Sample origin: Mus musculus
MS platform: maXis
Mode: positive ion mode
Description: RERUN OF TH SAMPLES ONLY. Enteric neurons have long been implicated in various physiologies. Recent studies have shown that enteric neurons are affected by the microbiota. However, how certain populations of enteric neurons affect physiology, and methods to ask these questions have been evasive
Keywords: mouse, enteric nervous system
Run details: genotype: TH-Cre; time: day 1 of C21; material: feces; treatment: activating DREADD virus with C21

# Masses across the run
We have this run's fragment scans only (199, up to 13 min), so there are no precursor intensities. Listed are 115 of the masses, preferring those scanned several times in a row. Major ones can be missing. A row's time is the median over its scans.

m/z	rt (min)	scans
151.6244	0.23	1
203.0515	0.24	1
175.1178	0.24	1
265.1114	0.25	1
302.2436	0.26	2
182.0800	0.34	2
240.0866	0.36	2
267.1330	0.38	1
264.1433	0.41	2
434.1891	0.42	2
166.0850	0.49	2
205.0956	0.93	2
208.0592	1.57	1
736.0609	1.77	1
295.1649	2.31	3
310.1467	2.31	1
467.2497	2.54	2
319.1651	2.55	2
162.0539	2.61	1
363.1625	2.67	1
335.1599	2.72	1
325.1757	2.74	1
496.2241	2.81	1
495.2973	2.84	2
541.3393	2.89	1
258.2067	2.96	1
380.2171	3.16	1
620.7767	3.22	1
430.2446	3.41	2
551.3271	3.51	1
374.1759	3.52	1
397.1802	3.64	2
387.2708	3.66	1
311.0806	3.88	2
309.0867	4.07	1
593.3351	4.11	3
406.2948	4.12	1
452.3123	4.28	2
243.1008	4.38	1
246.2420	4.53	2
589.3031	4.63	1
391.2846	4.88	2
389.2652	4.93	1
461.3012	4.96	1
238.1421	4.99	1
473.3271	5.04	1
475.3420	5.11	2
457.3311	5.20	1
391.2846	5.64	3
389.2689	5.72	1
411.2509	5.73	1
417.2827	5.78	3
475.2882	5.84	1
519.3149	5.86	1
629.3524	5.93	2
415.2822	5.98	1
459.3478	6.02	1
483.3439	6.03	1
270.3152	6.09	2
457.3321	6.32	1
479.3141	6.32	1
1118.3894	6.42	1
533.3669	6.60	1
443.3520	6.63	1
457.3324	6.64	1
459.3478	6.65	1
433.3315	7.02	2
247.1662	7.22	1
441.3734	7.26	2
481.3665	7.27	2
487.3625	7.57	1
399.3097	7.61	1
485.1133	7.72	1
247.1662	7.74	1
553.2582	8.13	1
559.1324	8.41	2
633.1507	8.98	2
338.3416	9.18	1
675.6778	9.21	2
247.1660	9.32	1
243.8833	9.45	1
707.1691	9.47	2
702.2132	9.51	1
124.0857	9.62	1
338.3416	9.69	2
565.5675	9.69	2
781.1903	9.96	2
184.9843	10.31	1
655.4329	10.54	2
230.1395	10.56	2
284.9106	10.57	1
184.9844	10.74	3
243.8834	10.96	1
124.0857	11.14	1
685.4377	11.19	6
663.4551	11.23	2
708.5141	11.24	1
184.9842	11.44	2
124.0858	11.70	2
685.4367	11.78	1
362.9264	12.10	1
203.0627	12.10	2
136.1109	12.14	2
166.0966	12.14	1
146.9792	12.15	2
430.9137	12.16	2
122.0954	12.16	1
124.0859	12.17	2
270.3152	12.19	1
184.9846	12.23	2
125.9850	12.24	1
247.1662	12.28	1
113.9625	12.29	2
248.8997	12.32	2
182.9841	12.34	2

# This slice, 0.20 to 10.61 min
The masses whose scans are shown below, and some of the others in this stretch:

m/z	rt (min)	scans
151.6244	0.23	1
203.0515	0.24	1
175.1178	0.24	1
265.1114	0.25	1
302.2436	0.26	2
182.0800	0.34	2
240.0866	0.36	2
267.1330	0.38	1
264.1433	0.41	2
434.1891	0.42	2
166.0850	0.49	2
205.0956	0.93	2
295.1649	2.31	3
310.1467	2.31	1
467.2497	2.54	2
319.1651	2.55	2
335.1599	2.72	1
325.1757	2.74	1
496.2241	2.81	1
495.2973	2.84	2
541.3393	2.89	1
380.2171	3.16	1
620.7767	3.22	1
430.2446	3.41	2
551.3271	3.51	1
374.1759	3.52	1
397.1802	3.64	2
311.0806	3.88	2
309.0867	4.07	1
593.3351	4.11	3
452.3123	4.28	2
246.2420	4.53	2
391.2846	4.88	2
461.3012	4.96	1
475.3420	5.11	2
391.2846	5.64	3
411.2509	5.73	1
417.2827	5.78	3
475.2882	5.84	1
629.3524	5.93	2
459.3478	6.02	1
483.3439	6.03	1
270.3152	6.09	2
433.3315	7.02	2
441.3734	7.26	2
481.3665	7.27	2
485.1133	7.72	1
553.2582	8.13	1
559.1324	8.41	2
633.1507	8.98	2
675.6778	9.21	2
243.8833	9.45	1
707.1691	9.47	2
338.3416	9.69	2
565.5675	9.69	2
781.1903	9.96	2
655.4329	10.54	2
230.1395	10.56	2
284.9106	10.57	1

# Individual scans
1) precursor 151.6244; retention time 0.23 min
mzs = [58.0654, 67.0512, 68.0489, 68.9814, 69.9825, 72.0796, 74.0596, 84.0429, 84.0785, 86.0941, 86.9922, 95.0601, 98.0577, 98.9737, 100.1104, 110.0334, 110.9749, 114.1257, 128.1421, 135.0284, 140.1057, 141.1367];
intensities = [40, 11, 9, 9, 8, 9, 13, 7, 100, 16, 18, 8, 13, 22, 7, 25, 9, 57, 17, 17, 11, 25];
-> Formula: undetermined. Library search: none.

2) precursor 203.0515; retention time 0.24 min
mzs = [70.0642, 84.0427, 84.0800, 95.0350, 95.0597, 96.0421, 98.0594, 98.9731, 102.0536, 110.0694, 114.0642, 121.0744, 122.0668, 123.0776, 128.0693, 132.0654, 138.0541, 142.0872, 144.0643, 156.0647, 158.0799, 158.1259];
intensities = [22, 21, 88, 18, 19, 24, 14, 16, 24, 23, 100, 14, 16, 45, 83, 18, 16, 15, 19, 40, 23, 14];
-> Low-mass fragments fit 138.0541 C7H8NO2+, 95.0597 C5H7N2+. Formula: undetermined. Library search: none.

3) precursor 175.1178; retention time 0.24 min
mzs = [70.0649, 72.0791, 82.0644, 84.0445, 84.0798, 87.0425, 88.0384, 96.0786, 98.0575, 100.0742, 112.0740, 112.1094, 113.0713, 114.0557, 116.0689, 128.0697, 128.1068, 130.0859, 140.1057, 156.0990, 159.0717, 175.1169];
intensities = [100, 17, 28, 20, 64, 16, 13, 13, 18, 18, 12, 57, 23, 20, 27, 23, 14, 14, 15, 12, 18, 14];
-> Composition C6H15N4O2+; not identified further. This scan alone may not settle the call. Estimated probability 0.95.
Annotated peaks: 70.0649: C4H8N+ | 72.0791: C4H10N+ | 82.0644: C5H8N+ loss of CH7N3O2 | 84.0445: C4H6NO+ loss of C2H9N3O | 84.0798: C5H10N+ loss of CH5N3O2 | 87.0425: C4H7O2+ loss of C2H8N4 | 88.0384: C3H6NO2+ loss of C3H9N3 | 100.0742: C5H10NO+ loss of CH5N3O | 116.0689: C5H10NO2+ loss of CH5N3 | 175.1169: precursor
Chance of each structure for C6H14N4O2 [M+H]+: Arginine, NC(N)=NCCCC(N)C(=O)O (18%) | 2-amino-5-(carbamoylamino)pentanamide, NC(=O)NCCCC(N)C(N)=O (6%) | not listed (76%)

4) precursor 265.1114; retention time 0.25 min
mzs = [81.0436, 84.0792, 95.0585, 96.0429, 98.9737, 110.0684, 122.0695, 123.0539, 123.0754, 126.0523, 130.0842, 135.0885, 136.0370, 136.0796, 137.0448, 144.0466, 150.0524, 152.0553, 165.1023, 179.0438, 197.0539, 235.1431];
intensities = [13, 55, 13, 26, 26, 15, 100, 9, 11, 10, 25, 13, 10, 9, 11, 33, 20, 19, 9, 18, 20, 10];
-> Ion formula probably C12H17N4OS+. Estimated probability 0.58. Likely class: Diazines.
Annotated peaks: 81.0436: C4H5N2+ | 84.0792: C5H10N+ | 95.0585: C5H7N2+ | 96.0429: C5H6NO+ | 122.0695: C6H8N3+ | 123.0539: C6H7N2O+ | 126.0523: C4H6N4O+• | 137.0448: C5H5N4O+ | 144.0466: C6H10NOS+ | 150.0524: C6H6N4O+•

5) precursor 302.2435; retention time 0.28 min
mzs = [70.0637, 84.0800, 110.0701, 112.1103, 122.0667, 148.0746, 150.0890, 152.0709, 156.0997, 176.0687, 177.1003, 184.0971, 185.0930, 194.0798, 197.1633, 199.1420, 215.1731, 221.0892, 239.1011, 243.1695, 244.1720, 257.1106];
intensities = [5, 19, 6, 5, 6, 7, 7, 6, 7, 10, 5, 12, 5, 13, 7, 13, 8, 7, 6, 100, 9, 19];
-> Ion formula probably C15H32N3O3+. Estimated probability 0.89.
Annotated peaks: 70.0637: C4H8N+ | 84.0800: C5H10N+ | 110.0701: C5H8N3+ | 112.1103: C7H14N+ | 148.0746: C9H10NO+ | 150.0890: C9H12NO+ | 156.0997: C8H14NO2+ | 197.1633: C11H21N2O+ | 199.1420: C10H19N2O2+ | 215.1731: C11H23N2O2+ loss of C4H9NO | 243.1695: C12H23N2O3+ loss of C3H9N

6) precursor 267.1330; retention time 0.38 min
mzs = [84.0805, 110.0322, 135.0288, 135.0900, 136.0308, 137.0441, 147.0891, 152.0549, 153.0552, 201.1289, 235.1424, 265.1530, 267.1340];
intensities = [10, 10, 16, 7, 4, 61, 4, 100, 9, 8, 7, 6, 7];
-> Low-mass fragments fit 135.0900 C8H11N2+, 84.0805 C5H10N+. Formula: undetermined. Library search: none.

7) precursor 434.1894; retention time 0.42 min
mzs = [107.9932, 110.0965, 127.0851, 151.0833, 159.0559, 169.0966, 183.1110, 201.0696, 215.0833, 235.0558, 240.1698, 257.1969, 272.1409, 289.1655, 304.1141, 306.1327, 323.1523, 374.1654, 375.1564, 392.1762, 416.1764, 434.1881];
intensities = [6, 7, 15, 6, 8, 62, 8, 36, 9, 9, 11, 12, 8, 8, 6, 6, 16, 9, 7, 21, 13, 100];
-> Ion C17H32N5O4S2+, likely [M+H]+ of C17H31N5O4S2; structure open. Estimated probability 0.81.
Annotated peaks: 107.9932: C2H6NS2+ | 110.0965: C7H12N+ | 127.0851: C6H11N2O+ | 169.0966: C8H13N2O2+ | 183.1110: C9H15N2O2+ | 272.1409: C12H22N3O2S+ | 289.1655: C12H25N4O2S+ | 374.1654: C15H28N5O2S2+ loss of C2H4O2 | 392.1762: C15H30N5O3S2+ loss of C2H2O | 416.1764: C17H30N5O3S2+ loss of H2O | 434.1881: precursor

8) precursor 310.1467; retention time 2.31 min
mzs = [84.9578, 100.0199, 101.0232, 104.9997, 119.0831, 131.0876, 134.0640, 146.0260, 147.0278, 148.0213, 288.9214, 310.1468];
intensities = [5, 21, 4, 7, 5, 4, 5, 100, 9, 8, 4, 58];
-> Ranked ion formulas (unconfirmed): C16H24NO3S+ 0.69. If right, neutral C16H23NO3S, [M+H]+. Under C16H24NO3S+: fragment formulas: 148.0213 C8H6NS+, 146.0260 C5H8NO2S+, 131.0876 C7H15S+, 104.9997 C3H5O2S+, 100.0199 C4H6NS+. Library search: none.

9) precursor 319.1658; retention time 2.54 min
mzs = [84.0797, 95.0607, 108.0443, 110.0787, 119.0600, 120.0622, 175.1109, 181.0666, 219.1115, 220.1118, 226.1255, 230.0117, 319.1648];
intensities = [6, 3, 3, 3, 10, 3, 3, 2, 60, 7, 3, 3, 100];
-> Low-mass fragments fit 84.0797 C5H10N+. Ranked ion formulas (unconfirmed): C17H23N2O4+ 0.41. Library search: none.

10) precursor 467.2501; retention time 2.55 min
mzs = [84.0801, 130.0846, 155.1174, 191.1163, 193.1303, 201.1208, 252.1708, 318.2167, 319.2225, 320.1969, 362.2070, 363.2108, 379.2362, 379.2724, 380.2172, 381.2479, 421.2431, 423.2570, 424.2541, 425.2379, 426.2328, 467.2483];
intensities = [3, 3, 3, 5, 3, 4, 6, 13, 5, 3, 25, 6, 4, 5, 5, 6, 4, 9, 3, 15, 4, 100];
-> Ion formula probably C22H35N4O7+. Estimated probability 0.58.
Annotated peaks: 84.0801: C5H10N+ | 130.0846: C6H12NO2+ | 155.1174: C8H15N2O+ | 191.1163: C11H15N2O+ | 193.1303: C11H17N2O+ | 201.1208: C9H17N2O3+ | 252.1708: C18H22N+ | 381.2479: C19H33N4O4+ loss of C3H2O3 | 421.2431: C21H33N4O5+ loss of CH2O2 | 423.2570: C21H35N4O5+ loss of CO2 | 425.2379: C20H33N4O6+ loss of C2H2O | 426.2328: C21H34N2O7+• | 467.2483: precursor
Chance of each structure for C22H34N4O7 [M+H]+: CC(=O)NC(CCCCN=c1ccn(CCCCC(NC(C)=O)C(=O)O)c(C)c1O)C(=O)O (23%) | not listed (77%)

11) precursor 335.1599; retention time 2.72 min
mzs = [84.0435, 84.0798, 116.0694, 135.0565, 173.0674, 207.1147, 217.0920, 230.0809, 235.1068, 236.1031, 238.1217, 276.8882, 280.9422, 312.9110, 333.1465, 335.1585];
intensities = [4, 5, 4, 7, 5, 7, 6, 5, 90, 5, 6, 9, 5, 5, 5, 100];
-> Low-mass fragments fit 84.0798 C5H10N+. Ranked ion formulas (unconfirmed): C17H23N2O5+ 0.33. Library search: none.

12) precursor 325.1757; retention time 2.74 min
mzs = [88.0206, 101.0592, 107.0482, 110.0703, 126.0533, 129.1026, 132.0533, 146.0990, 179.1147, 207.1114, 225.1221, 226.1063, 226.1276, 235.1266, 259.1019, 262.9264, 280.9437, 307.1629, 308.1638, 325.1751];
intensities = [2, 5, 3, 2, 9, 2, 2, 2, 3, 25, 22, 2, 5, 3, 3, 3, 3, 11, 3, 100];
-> Ion formula probably C16H25N2O5+. This spectrum alone may not be enough to confirm it. Estimated probability 0.65.
Annotated peaks: 101.0592: C5H9O2+ | 107.0482: C7H7O+ | 126.0533: C6H8NO2+ | 207.1114: C11H15N2O2+ | 225.1221: C11H17N2O3+ | 226.1063: C11H16NO4+ loss of C5H9NO | 235.1266: C9H19N2O5+ loss of C7H6 | 307.1629: C16H23N2O4+ loss of H2O | 325.1751: precursor

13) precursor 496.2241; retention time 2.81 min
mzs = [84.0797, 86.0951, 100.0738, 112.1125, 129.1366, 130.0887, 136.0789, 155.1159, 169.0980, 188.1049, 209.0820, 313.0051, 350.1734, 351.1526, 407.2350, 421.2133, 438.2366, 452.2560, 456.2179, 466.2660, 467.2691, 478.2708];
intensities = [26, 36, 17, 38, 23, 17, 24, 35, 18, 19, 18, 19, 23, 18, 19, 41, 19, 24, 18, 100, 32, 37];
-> Low-mass fragments fit 129.1366 C7H17N2+, 86.0951 C5H12N+, 84.0797 C5H10N+. Formula: undetermined. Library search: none.

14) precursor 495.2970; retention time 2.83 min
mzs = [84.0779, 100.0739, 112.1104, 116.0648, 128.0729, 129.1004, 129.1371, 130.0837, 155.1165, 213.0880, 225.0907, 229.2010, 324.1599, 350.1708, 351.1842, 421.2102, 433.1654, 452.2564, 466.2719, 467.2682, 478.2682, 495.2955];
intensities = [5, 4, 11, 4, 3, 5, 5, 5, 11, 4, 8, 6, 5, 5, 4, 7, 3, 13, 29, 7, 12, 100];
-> Ion C28H39N4O4+, likely [M+H]+ of C28H38N4O4; structure open.

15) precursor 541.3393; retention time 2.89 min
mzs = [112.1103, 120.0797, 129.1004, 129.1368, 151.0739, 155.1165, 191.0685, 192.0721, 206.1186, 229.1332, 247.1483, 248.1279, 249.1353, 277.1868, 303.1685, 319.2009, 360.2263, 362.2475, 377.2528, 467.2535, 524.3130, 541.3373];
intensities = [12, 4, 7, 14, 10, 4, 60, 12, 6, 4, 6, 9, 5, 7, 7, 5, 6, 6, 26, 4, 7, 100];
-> Ion C30H45N4O5+, likely [M+H]+ of C30H44N4O5; structure open. Estimated probability 0.86.
Annotated peaks: 112.1103: C7H14N+ | 120.0797: C8H10N+ | 129.1004: C6H13N2O+ | 129.1368: C7H17N2+ | 151.0739: C9H11O2+ | 155.1165: C8H15N2O+ | 191.0685: C11H11O3+ | 248.1279: C17H16N2+• | 249.1353: C17H17N2+ | 277.1868: C16H25N2O2+ | 303.1685: C17H23N2O3+ | 541.3373: precursor

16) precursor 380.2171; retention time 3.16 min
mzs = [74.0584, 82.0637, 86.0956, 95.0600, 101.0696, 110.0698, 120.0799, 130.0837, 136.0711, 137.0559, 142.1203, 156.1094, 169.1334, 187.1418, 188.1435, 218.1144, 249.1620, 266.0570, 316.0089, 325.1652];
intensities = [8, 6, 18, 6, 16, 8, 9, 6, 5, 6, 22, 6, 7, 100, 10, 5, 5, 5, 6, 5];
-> [M+H]+ of C19H29N3O5; a weak lead is Thr-Ile-Phe, CCC(C)C(NC(=O)C(N)C(C)O)C(=O)NC(Cc1ccccc1)C(=O)O or something close to it. Estimated probability 0.52. Likely class: Polypeptides.
Annotated peaks: 74.0584: C3H8NO+ | 82.0637: C5H8N+ | 86.0956: C5H12N+ | 95.0600: C5H7N2+ | 101.0696: C4H9N2O+ | 110.0698: C5H8N3+ | 120.0799: C8H10N+ | 136.0711: C3H10N3O3+ | 142.1203: C8H16NO+ | 187.1418: C9H19N2O2+ | 218.1144: C13H16NO2+
Chance of each structure for C19H29N3O5 [M+H]+: Thr-Ile-Phe, CCC(C)C(NC(=O)C(N)C(C)O)C(=O)NC(Cc1ccccc1)C(=O)O (8%) | Ile-Thr-Phe, CCC(C)C(N)C(=O)NC(C(=O)NC(Cc1ccccc1)C(=O)O)C(C)O (5%) | Leu-Thr-Phe, CC(C)CC(N)C(=O)NC(C(=O)NC(Cc1ccccc1)C(=O)O)C(C)O (4%) | Thr-Leu-Phe, CC(C)CC(NC(=O)C(N)C(C)O)C(=O)NC(Cc1ccccc1)C(=O)O (4%) | not listed (79%)

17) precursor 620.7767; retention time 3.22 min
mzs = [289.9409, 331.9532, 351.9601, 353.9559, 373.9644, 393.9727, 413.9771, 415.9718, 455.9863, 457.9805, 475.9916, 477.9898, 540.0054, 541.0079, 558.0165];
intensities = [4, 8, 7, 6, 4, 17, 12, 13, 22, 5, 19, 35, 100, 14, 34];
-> Reads as inorganic or metal-containing ion. Estimated probability 0.80.

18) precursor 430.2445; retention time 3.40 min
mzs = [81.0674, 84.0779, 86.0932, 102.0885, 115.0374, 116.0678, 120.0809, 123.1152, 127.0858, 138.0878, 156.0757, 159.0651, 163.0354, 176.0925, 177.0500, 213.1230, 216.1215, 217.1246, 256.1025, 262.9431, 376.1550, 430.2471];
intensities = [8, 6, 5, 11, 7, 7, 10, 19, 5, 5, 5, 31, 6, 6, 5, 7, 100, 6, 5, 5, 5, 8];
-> Low-mass fragments fit 123.1152 C9H15+, 115.0374 C5H7O3+. Formula: undetermined. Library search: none.

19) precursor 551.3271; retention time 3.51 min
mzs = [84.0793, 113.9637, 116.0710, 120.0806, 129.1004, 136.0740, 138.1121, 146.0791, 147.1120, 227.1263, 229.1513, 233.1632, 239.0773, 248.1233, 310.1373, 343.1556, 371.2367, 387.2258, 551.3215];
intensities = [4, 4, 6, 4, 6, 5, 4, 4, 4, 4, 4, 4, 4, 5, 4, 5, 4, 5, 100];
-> Ion formula probably C31H43N4O5+. This scan alone may not settle the call. Estimated probability 0.67.
Annotated peaks: 84.0793: C5H10N+ | 120.0806: C8H10N+ | 129.1004: C6H13N2O+ | 136.0740: C8H10NO+ | 146.0791: C6H12NO3+ | 147.1120: C6H15N2O2+ | 229.1513: C11H21N2O3+ | 233.1632: C14H21N2O+ | 239.0773: C11H13NO5+• | 248.1233: C9H18N3O5+ | 310.1373: C14H20N3O5+ | 343.1556: C23H21NO2+• | 371.2367: C18H33N3O5+• | 551.3215: precursor
Chance of each structure for C31H42N4O5 [M+H]+: COc1ccc(C=CC(=O)N2CCCCN(C=O)CCCNC(c3ccccc3)CC(=O)NCCC2)cc1OC (in silico) (11%) | not listed (89%)

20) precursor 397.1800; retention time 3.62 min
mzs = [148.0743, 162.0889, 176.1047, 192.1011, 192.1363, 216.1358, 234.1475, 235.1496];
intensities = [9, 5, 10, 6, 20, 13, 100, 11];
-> Ion formula probably C19H29N2O5S+. Estimated probability 0.56.
Annotated peaks: 148.0743: C9H10NO+ | 162.0889: C10H12NO+ | 176.1047: C11H14NO+ | 192.1011: C11H14NO2+ | 192.1363: C12H18NO+ | 216.1358: C14H18NO+ | 234.1475: C14H20NO2+

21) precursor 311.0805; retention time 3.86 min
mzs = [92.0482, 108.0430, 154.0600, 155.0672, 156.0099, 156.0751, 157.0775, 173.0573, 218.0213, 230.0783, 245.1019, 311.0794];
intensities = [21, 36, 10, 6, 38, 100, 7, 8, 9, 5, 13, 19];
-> Likely Sulfadimethoxine, COc1cc(NS(=O)(=O)c2ccc(N)cc2)nc(OC)n1 (C12H14N4O4S, [M+H]+). Estimated probability 0.79.
Annotated peaks: 92.0482: C6H6N+ (*c1ccc(N)cc1) | 108.0430: C6H6NO+ | 154.0600: C6H8N3O2+ (*Nc1cc(OC)nc(OC)n1) | 156.0099: C6H6NO2S+ (*S(=O)(=O)c1ccc(N)cc1) | 156.0751: C6H10N3O2+ (*Nc1cc(OC)nc(OC)n1) | 218.0213: C6H8N3O4S+ (*S(=O)(=O)Nc1cc(OC)nc(OC)n1) | 245.1019: C12H13N4O2+ loss of H2O2S | 311.0794: precursor
Chance of each structure for C12H14N4O4S [M+H]+: Sulfadimethoxine, COc1cc(NS(=O)(=O)c2ccc(N)cc2)nc(OC)n1 (79%) | sulphamoprine, COc1cc(OC)nc(NS(=O)(=O)c2ccc(N)cc2)n1 (9%) | Sulfadoxine, COc1ncnc(NS(=O)(=O)c2ccc(N)cc2)c1OC (5%) | not listed (7%)

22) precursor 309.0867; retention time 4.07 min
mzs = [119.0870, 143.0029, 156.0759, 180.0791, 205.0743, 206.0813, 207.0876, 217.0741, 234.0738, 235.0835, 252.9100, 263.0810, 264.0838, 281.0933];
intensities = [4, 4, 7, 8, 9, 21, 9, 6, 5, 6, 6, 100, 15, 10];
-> Ion formula probably C17H13N2O4+. This spectrum alone may not be enough to confirm it.

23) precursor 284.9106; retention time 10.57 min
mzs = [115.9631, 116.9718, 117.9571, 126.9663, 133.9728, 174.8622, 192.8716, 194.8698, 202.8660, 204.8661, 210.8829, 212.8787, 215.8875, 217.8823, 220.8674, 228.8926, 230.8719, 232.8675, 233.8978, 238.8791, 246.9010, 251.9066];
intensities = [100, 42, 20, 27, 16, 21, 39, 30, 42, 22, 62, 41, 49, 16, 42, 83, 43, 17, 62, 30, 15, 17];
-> Reads as inorganic or metal-containing ion. Estimated probability 0.80.

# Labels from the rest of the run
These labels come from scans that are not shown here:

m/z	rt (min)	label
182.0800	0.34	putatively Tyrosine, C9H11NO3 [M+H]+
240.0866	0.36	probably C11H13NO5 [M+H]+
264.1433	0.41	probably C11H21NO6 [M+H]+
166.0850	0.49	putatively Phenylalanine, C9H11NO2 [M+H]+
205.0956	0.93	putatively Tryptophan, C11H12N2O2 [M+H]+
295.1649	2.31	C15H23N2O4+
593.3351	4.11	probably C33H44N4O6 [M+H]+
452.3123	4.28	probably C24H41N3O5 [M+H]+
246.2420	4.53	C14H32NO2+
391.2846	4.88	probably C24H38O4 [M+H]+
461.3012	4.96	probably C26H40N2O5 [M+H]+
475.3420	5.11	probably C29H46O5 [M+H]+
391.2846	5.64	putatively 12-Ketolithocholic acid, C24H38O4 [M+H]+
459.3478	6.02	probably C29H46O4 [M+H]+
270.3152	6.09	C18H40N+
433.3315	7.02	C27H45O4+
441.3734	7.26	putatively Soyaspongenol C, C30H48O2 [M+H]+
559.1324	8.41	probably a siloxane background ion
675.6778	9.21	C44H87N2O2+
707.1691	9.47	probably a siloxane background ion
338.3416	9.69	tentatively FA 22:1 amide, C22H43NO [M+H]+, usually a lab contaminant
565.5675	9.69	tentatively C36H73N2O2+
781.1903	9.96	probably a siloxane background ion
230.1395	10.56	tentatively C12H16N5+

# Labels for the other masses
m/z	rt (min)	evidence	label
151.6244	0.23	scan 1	unknown
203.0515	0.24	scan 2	unknown
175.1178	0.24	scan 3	probably C6H15N4O2+
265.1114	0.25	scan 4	tentatively C12H17N4OS+
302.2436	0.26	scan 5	tentatively C15H32N3O3+
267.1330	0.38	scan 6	unknown
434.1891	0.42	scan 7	probably C17H31N5O4S2 [M+H]+
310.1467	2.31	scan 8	unknown
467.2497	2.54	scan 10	tentatively C22H35N4O7+
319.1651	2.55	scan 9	unknown
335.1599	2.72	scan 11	unknown
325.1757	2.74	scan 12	tentatively C16H25N2O5+
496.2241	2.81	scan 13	unknown
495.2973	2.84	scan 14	probably C28H38N4O4 [M+H]+
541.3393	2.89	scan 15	probably C30H44N4O5 [M+H]+
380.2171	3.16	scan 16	tentatively Thr-Ile-Phe or an isomer, C19H29N3O5 [M+H]+
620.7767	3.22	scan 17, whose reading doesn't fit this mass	unknown
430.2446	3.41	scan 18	unknown
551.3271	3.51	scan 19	tentatively C31H43N4O5+
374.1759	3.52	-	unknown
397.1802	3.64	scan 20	tentatively C19H29N2O5S+
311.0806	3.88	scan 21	likely Sulfadimethoxine, C12H14N4O4S [M+H]+, often an added standard
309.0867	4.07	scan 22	tentatively C17H13N2O4+
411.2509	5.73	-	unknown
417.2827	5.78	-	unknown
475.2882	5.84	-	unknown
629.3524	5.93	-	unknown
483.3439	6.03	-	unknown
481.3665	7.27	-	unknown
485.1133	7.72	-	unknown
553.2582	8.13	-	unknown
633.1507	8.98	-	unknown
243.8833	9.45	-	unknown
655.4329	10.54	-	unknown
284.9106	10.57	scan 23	probably an inorganic or metal-containing ion